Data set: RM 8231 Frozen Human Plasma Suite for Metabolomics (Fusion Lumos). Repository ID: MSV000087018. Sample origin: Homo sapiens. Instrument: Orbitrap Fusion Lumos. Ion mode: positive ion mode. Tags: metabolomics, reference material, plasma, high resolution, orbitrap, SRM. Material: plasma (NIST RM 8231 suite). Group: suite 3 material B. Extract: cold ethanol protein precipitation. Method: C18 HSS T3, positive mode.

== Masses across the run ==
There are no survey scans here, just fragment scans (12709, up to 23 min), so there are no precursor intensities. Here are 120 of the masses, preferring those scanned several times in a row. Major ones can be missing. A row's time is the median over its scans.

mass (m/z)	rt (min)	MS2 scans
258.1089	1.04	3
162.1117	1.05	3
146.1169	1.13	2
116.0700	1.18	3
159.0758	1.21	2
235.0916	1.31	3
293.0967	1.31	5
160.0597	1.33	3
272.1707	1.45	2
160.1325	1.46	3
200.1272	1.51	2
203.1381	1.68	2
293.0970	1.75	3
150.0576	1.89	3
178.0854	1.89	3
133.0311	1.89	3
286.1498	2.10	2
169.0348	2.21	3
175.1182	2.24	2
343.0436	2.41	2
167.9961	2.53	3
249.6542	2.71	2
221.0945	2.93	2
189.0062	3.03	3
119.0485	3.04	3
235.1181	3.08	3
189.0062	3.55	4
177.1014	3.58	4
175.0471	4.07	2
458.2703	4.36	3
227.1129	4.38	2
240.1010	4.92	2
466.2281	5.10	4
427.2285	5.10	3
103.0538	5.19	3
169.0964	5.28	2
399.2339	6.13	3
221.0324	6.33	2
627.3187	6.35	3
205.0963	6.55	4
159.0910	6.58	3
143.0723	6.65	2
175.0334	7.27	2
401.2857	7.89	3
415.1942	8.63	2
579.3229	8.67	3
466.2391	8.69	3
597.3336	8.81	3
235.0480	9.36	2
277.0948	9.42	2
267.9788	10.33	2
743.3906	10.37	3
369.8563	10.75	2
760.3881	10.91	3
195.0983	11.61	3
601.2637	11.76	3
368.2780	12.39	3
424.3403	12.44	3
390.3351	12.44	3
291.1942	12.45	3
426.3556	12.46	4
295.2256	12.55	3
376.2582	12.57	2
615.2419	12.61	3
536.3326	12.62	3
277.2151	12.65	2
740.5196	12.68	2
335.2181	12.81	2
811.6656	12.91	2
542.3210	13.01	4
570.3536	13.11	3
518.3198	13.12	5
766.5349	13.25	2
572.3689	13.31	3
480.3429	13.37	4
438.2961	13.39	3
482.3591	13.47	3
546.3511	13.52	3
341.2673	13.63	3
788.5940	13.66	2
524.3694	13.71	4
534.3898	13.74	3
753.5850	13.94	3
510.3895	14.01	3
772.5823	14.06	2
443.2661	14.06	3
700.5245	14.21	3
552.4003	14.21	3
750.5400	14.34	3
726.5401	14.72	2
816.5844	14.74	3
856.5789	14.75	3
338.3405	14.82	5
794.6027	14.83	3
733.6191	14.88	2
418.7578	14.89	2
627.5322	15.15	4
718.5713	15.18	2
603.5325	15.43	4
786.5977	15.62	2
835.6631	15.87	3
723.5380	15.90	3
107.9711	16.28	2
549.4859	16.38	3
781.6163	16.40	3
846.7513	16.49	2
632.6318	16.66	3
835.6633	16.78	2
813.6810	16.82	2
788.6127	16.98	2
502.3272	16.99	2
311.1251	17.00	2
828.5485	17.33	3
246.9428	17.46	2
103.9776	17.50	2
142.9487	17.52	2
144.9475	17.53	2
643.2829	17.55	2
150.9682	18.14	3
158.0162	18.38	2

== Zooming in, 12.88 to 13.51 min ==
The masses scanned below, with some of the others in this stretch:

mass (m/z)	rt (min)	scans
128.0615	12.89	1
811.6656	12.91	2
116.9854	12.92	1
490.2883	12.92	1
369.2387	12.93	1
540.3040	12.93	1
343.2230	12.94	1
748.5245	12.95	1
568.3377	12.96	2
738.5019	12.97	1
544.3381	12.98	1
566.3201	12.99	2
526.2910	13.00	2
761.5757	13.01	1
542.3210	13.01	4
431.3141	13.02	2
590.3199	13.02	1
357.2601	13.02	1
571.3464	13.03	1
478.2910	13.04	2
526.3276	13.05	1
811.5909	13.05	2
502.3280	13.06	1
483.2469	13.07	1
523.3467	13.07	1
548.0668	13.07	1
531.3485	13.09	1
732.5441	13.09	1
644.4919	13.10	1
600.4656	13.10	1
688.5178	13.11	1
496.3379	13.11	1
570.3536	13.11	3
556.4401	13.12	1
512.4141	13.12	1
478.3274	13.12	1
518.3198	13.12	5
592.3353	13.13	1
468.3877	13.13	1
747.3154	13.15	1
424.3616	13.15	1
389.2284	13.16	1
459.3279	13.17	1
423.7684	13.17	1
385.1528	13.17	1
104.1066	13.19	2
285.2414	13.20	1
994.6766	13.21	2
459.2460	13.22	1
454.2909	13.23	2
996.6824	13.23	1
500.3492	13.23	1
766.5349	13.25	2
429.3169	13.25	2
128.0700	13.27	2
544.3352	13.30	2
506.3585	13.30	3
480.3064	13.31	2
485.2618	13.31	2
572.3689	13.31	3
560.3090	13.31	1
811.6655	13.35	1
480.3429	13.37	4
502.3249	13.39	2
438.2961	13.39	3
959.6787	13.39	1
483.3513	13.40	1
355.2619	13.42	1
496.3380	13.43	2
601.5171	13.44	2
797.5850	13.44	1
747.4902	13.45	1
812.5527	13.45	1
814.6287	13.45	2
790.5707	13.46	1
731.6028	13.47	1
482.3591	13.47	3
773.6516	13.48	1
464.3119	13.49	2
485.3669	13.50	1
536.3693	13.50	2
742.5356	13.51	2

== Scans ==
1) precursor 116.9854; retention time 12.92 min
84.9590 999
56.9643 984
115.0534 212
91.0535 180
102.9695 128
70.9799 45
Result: Likely inorganic or metal-containing ion. Confidence 0.80.

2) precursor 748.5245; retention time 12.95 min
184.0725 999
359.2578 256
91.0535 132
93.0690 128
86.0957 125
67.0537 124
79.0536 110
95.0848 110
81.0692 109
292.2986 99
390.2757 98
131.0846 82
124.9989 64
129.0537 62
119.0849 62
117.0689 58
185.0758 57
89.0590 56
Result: Assigned product ions: 184.0725 C5H15NO4P+, 91.0535 C7H7+. The ion is C43H75NO7P+. Confidence 0.96. Likely class: Glycerophospholipids.

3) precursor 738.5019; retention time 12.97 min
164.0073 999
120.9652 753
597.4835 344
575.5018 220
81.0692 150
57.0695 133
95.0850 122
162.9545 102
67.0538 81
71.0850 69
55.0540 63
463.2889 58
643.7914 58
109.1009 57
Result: Fragment formulas: 164.0073 C2H8NNaO4P+, 95.0850 C7H11+, 81.0692 C6H9+, 71.0850 C5H11+, 67.0538 C5H7+, 57.0695 C4H9+. Ion C39H74NNaO8P+, likely [M+Na]+ of C39H74NO8P; structure open. Confidence 0.94. Likely class: Glycerophospholipids.

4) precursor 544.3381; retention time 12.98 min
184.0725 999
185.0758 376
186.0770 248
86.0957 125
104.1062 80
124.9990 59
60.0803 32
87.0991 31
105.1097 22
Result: Fragments: 184.0725 C5H15NO4P+, 124.9990 C2H6O4P+, 104.1062 C5H14NO+, 86.0957 C5H12N+. [M+H]+ of LPC 20:4, C28H50NO7P (rule-based lipid annotation).

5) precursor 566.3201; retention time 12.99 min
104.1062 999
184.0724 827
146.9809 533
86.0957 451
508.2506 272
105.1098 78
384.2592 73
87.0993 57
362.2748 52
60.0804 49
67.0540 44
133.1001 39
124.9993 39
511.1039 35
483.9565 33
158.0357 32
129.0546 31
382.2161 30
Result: Elutes with scan 4, and together they fit one molecule, C28H50NO7P, as [M+H]+ there and [M+Na]+ here. So this ion is probably C28H50NNaO7P+.

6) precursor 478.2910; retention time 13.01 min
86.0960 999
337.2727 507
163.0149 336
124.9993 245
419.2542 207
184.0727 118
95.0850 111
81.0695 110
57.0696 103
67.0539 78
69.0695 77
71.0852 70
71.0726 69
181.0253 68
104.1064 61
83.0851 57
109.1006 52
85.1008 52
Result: Fragment formulas: 163.0149 C5H8O4P+, 86.0960 C5H12N+. Ion formula probably C23H45NO7P+. Confidence 0.77. Likely class: Glycerophospholipids.

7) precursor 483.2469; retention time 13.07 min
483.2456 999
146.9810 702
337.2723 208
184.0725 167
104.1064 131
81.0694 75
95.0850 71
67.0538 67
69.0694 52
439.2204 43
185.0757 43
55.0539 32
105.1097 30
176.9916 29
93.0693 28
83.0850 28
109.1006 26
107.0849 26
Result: The ion is C23H41NaO7P+. This ion alone may not settle the call. Confidence 0.95.

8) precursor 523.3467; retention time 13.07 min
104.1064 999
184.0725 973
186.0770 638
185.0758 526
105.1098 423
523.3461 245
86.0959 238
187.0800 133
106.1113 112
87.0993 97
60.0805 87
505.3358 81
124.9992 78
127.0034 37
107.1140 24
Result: Formula C25H51N2O7P ([M+H]+), rings plus double bonds: 2. No structure assigned.

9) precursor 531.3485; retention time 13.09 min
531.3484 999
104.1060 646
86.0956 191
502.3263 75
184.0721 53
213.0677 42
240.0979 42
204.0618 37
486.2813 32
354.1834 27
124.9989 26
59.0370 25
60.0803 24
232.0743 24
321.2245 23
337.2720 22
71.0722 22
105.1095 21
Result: Ion formula probably C24H47N6O7+. The call may need more than this one scan. Confidence 0.63.

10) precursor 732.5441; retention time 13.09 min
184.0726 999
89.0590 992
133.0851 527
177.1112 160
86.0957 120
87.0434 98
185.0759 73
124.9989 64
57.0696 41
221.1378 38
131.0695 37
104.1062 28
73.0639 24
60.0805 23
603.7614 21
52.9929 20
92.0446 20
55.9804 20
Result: Small ions: 133.0851 C6H13O3+, 89.0590 C4H9O2+, 87.0434 C4H7O2+, 86.0957 C5H12N+. Commonly read as 133.0851 (polyethylene glycol unit), 89.0590 (polyethylene glycol unit), though other structures fit. No formula scored well. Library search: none.

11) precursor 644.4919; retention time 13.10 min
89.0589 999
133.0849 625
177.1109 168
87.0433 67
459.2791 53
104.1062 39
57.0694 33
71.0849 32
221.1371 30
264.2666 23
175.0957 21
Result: Assigned ions: 177.1109 C8H17O4+, 133.0849 C6H13O3+, 89.0589 C4H9O2+, 87.0433 C4H7O2+. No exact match. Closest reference: Polidocanol, CCCCCCCCCCCCOCCOCCOCCOCCOCCOCCOCCOCCOCCO ([M+NH4]+ 600.4681), shifted by +44.0262 (+C2H4O). 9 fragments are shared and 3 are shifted. That gives C32H66O11 ([M+NH4]+). Treat the relationship as a lead only.

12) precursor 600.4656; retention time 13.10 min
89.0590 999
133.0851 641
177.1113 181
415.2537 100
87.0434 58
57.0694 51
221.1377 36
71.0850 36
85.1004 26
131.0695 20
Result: Fragments: 133.0851 C6H13O3+, 89.0590 C4H9O2+. [M+NH4]+ of C30H62O10; probably Polidocanol, CCCCCCCCCCCCOCCOCCOCCOCCOCCOCCOCCOCCOCCO or a near isomer. Confidence 0.86. Likely class: Organooxygen compounds.

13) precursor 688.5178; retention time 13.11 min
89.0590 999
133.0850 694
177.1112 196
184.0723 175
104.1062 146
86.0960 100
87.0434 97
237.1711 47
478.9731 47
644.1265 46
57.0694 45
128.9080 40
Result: Assigned ions: 133.0850 C6H13O3+, 89.0590 C4H9O2+. Tentatively CCCCCCCCCCCCOCCOCCOCCOCCOCCOCCOCCOCCOCCOCCOCCO or a related isomer (C34H70O12, [M+NH4]+). Confidence 0.59.

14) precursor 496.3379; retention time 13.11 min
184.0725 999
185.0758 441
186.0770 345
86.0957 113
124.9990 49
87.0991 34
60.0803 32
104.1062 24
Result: Peaks explained: 184.0725 C5H15NO4P+, 124.9990 C2H6O4P+, 86.0957 C5H12N+. Lipid: LPC 16:0 (C24H50NO7P, [M+H]+).

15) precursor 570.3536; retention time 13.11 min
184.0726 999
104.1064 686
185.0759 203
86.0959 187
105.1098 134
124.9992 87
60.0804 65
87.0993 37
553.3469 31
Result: Fragments: 184.0726 C5H15NO4P+, 124.9992 C2H6O4P+, 104.1064 C5H14NO+, 86.0959 C5H12N+, 60.0804 C3H10N+. Fragments are those of a lysophosphatidylcholine. Mass fits LPC 22:5, C30H52NO7P, as [M+H]+. Double-bond position and branching are not determined.

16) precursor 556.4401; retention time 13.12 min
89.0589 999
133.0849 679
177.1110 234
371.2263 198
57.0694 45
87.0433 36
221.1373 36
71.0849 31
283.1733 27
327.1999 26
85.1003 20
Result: Fragment formulas: 177.1110 C8H17O4+, 133.0849 C6H13O3+, 89.0589 C4H9O2+, 57.0694 C4H9+. [M+NH4]+ of C28H58O9; probably Octaethylene glycol monododecyl ether, CCCCCCCCCCCCOCCOCCOCCOCCOCCOCCOCCOCCO or a near isomer. Confidence 0.71. Likely class: Organooxygen compounds.

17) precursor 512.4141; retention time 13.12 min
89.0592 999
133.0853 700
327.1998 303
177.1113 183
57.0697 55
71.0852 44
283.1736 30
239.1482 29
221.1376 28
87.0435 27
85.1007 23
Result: Peaks explained: 133.0853 C6H13O3+, 89.0592 C4H9O2+. Ion C26H58NO8+, likely [M+NH4]+ of C26H54O8; structure open. Confidence 0.96. Likely class: Organooxygen compounds.

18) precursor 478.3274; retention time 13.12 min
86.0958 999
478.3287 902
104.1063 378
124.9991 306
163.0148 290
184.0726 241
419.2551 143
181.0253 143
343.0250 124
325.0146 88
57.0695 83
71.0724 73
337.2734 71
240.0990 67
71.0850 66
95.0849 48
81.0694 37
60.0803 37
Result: Small ions: 104.1063 C5H14NO+, 86.0958 C5H12N+, 71.0850 C5H11+, 57.0695 C4H9+. Commonly read as 104.1063 (choline), though other structures fit. No formula scored well. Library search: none.

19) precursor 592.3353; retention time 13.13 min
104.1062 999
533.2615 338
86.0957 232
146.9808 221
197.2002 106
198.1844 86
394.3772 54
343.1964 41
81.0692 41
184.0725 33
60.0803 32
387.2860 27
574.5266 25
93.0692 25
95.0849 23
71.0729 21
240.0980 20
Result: Comes out with scan 15, and together they fit one molecule, C30H52NO7P, as [M+H]+ there and [M+Na]+ here. Neutral losses: C3H9N to 533.2615. Assigned product ions: 533.2615 C27H43NaO7P+, 198.1844 C12H24NO+, 146.9808 C2H5NaO4P+, 104.1062 C5H14NO+, 86.0957 C5H12N+, 81.0692 C6H9+. Likely the lipid LPC 22:5 (C30H52NO7P, [M+Na]+). Confidence 0.87.

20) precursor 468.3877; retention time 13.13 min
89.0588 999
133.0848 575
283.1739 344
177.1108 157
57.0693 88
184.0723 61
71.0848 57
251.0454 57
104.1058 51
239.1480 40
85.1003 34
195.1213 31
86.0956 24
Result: Peaks explained: 283.1739 C12H27O7+, 71.0848 C5H11+, 57.0693 C4H9+. Ion C24H54NO7+, likely [M+NH4]+ of C24H50O7; structure open. Confidence 0.83. Likely class: Organooxygen compounds.
Possible structures for C24H50O7 [M+NH4]+ (probability): Hexaethylene glycol monododecyl ether, CCCCCCCCCCCCOCCOCCOCCOCCOCCOCCO (0.38); CCCCCCCCCCC(C)OCCOCCOCCOCCOCCOCCO (in silico) (0.05); not listed (0.57)

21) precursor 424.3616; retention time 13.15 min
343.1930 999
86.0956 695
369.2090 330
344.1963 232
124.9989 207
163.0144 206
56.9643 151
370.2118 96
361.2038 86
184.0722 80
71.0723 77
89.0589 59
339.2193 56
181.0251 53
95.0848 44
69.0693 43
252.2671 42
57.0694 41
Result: Ion formula probably C22H50NO6+. The call may need more than this one scan. Some main peaks are unassigned, so the spectrum may be mixed.

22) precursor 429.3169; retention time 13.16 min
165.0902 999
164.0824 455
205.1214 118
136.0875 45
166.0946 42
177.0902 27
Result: Likely siloxane background ion. This scan alone may not settle the call. Confidence 0.93.

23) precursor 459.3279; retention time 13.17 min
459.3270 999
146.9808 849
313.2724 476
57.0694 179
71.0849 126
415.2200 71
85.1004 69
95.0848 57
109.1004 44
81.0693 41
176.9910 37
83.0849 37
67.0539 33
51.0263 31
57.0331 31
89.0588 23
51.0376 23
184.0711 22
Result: Small ions: 109.1004 C8H13+, 95.0848 C7H11+, 85.1004 C6H13+, 71.0849 C5H11+, 57.0694 C4H9+. No formula scored well. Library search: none.

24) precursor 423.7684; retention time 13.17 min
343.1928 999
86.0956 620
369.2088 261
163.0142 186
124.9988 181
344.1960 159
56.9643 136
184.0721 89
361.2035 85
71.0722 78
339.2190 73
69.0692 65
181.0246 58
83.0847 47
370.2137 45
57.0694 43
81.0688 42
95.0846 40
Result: Small ions: 86.0956 C5H12N+, 69.0692 C5H9+. No formula scored well. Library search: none.

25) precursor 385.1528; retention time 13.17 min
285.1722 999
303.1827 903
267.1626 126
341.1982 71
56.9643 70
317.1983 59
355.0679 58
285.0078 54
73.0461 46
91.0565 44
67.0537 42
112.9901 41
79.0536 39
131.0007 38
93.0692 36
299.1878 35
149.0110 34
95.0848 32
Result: The ion is C20H27NaO4P+. This scan alone may not settle the call. Some main peaks are unassigned, so the spectrum may be mixed.

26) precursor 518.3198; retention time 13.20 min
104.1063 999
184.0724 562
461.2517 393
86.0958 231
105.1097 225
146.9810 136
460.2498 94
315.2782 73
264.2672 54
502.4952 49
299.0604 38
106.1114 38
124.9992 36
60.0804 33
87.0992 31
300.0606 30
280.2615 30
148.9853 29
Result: Appears at about the same time as scan 14, and the two masses fit one molecule, C24H50NO7P, as [M+H]+ there and [M+Na]+ here. Fragments: 104.1063 C5H14NO+, 86.0958 C5H12N+. Likely the lipid LPC 16:0 (C24H50NO7P, [M+Na]+). Confidence 0.85.

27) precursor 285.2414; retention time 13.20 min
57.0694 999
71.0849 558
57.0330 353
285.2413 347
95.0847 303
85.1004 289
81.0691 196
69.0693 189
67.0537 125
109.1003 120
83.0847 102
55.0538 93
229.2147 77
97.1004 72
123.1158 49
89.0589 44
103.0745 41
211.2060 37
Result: Peaks explained: 71.0849 C5H11+, 57.0694 C4H9+. Ion C17H33O3+, likely [M+H-H2O]+ of C17H34O4; structure open. Confidence 0.86. Likely class: Glycerolipids.

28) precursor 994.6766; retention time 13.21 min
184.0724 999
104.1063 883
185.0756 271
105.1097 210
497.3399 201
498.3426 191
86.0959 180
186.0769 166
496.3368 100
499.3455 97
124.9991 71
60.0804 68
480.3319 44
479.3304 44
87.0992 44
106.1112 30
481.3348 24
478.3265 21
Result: Small ions: 104.1063 C5H14NO+, 86.0959 C5H12N+, 60.0804 C3H10N+. Commonly read as 104.1063 (choline), though other structures fit. No formula scored well. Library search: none.

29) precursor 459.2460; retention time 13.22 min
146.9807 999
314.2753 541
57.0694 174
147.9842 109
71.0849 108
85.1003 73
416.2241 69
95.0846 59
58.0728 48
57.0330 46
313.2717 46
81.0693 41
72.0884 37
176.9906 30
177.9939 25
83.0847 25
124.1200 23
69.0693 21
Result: The ion is C21H41NaO7P+. This ion alone may not settle the call. Confidence 0.97.

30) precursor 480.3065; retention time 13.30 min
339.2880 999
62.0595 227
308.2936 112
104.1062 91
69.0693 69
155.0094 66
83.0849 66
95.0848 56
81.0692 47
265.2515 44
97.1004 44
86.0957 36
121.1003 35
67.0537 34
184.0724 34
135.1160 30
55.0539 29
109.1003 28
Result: lysophosphatidylethanolamine; LPE 18:1; C23H46NO7P; [M+H]+.

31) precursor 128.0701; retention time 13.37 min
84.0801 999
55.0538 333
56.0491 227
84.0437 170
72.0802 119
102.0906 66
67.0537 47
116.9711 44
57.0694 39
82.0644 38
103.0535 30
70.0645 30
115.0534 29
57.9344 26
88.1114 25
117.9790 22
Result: Assigned product ions: 84.0801 C5H10N+, 56.0491 C3H6N+, 55.0538 C4H7+. The ion is C6H10NO2+. Confidence 0.99.

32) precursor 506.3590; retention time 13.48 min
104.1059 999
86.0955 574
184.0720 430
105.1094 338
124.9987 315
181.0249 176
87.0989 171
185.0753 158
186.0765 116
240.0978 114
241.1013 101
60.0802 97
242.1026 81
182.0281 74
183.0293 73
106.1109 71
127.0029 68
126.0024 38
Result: Peaks explained: 240.0978 C8H19NO5P+, 184.0720 C5H15NO4P+, 181.0249 C5H10O5P+, 124.9987 C2H6O4P+, 104.1059 C5H14NO+, 86.0955 C5H12N+. Lipid LPC O-18:2 (C26H52NO6P, [M+H]+); chains and positions are not fixed. Confidence 0.90.

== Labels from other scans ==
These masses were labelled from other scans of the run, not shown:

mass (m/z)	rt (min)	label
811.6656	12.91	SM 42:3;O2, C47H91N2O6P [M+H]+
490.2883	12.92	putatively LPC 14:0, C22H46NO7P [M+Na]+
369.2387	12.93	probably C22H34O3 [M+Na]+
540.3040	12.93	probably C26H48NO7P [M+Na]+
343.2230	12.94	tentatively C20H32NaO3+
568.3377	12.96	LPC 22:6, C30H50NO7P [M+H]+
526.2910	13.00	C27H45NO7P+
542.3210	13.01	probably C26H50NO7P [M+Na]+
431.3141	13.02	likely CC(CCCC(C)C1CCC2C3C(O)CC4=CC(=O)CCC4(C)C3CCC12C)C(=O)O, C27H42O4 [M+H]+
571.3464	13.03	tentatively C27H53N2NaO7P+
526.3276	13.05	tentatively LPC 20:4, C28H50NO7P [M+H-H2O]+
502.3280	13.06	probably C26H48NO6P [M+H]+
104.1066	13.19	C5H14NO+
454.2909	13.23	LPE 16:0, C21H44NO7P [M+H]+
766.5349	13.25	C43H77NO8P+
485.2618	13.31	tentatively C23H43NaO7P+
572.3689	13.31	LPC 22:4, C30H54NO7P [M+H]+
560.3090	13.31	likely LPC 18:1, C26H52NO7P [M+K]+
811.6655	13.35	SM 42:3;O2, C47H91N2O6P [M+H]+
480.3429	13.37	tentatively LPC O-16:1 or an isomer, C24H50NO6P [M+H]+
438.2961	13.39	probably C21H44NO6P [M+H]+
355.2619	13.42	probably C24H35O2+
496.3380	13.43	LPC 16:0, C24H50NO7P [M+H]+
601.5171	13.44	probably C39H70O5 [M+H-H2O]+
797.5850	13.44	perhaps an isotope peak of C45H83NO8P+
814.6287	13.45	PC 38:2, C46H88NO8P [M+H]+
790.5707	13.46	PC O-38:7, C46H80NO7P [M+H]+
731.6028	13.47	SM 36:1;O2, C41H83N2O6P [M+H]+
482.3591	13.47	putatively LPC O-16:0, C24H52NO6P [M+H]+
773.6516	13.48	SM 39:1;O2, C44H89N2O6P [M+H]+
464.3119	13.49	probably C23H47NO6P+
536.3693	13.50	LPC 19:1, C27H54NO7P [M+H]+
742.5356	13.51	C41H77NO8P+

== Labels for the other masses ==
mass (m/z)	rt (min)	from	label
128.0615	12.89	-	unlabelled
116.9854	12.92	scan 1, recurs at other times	probably an inorganic or metal-containing ion (perhaps background, or a peak's tail)
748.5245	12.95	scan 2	C43H75NO7P+
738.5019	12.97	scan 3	probably C39H74NO8P [M+Na]+
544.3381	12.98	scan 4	LPC 20:4, C28H50NO7P [M+H]+
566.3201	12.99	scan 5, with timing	probably [M+Na]+ of the molecule that gives 544.3381 (LPC 20:4)
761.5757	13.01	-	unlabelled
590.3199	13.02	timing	probably [M+Na]+ of the molecule that gives 568.3377 (LPC 22:6)
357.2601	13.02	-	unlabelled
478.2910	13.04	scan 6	tentatively C23H45NO7P+
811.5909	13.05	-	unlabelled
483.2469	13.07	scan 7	probably C23H41NaO7P+
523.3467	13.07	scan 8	probably C25H51N2O7P [M+H]+
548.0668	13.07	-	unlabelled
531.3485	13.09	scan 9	tentatively C24H47N6O7+
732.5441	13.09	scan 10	unlabelled
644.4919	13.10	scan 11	probably C32H66O11 [M+NH4]+
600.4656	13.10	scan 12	likely Polidocanol or an isomer, C30H62O10 [M+NH4]+, usually a lab contaminant
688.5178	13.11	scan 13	tentatively CCCCCCCCCCCCOCCOCCOCCOCCOCCOCCOCCOCCOCCOCCOCCO or an isomer, C34H70O12 [M+NH4]+, usually a lab contaminant
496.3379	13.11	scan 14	LPC 16:0, C24H50NO7P [M+H]+
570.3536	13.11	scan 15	LPC 22:5, C30H52NO7P [M+H]+
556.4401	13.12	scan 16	likely Octaethylene glycol monododecyl ether or an isomer, C28H58O9 [M+NH4]+, usually a lab contaminant
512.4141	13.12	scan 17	probably C26H54O8 [M+NH4]+
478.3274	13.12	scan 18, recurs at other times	unlabelled (perhaps background, or a peak's tail)
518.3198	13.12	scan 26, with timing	probably [M+Na]+ of the molecule that gives 496.3379 (LPC 16:0)
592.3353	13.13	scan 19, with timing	probably [M+Na]+ of the molecule that gives 570.3536 (LPC 22:5)
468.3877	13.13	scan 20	probably C24H50O7 [M+NH4]+
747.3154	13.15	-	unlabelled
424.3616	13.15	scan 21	tentatively C22H50NO6+ (the spectrum may be mixed)
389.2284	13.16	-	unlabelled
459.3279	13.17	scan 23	unlabelled
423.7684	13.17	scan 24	unlabelled
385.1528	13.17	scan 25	probably C20H27NaO4P+ (the spectrum may be mixed)
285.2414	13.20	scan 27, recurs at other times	probably C17H34O4 [M+H-H2O]+ (perhaps background, or a peak's tail)
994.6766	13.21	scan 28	unlabelled
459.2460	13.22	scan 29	probably C21H41NaO7P+
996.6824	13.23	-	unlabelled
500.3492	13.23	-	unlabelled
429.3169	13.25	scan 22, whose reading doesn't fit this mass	unlabelled
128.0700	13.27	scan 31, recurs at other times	C6H10NO2+ (perhaps background, or a peak's tail)
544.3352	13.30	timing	probably [M+Na]+ of the molecule that gives 560.3090 (likely LPC 18:1)
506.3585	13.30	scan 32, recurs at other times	LPC O-18:2, C26H52NO6P [M+H]+ (perhaps background, or a peak's tail)
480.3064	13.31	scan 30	LPE 18:1, C23H46NO7P [M+H]+
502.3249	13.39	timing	probably [M+Na]+ of the molecule that gives 480.3429 (tentatively LPC O-16:1 or an isomer)
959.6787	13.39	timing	probably [2M+H]+ of the molecule that gives 480.3429 (tentatively LPC O-16:1 or an isomer)
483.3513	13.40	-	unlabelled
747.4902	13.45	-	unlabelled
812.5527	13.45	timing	probably [M+Na]+ of the molecule that gives 790.5707 (PC O-38:7)
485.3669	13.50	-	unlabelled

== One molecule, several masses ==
- At 12.96 min, 2 masses probably come from one molecule, LPC 22:6 (C30H50NO7P): 568.3377 [M+H]+ and 590.3199 [M+Na]+.
- At 12.98 min, 2 masses probably come from one molecule, LPC 20:4 (C28H50NO7P): 544.3381 [M+H]+ and 566.3201 [M+Na]+.
- At 13.11 min, 2 masses probably come from one molecule, LPC 16:0 (C24H50NO7P): 496.3379 [M+H]+ and 518.3198 [M+Na]+.
- At 13.11 min, 2 masses probably come from one molecule, LPC 22:5 (C30H52NO7P): 570.3536 [M+H]+ and 592.3353 [M+Na]+.
- At 13.31 min, 2 masses probably come from one molecule, likely LPC 18:1 (C26H52NO7P): 560.3090 [M+K]+ and 544.3352 [M+Na]+.
- At 13.37 min, 3 masses probably come from one molecule, tentatively LPC O-16:1 or an isomer (C24H50NO6P): 480.3429 [M+H]+, 502.3249 [M+Na]+ and 959.6787 [2M+H]+.
- At 13.46 min, 2 masses probably come from one molecule, PC O-38:7 (C46H80NO7P): 790.5707 [M+H]+ and 812.5527 [M+Na]+.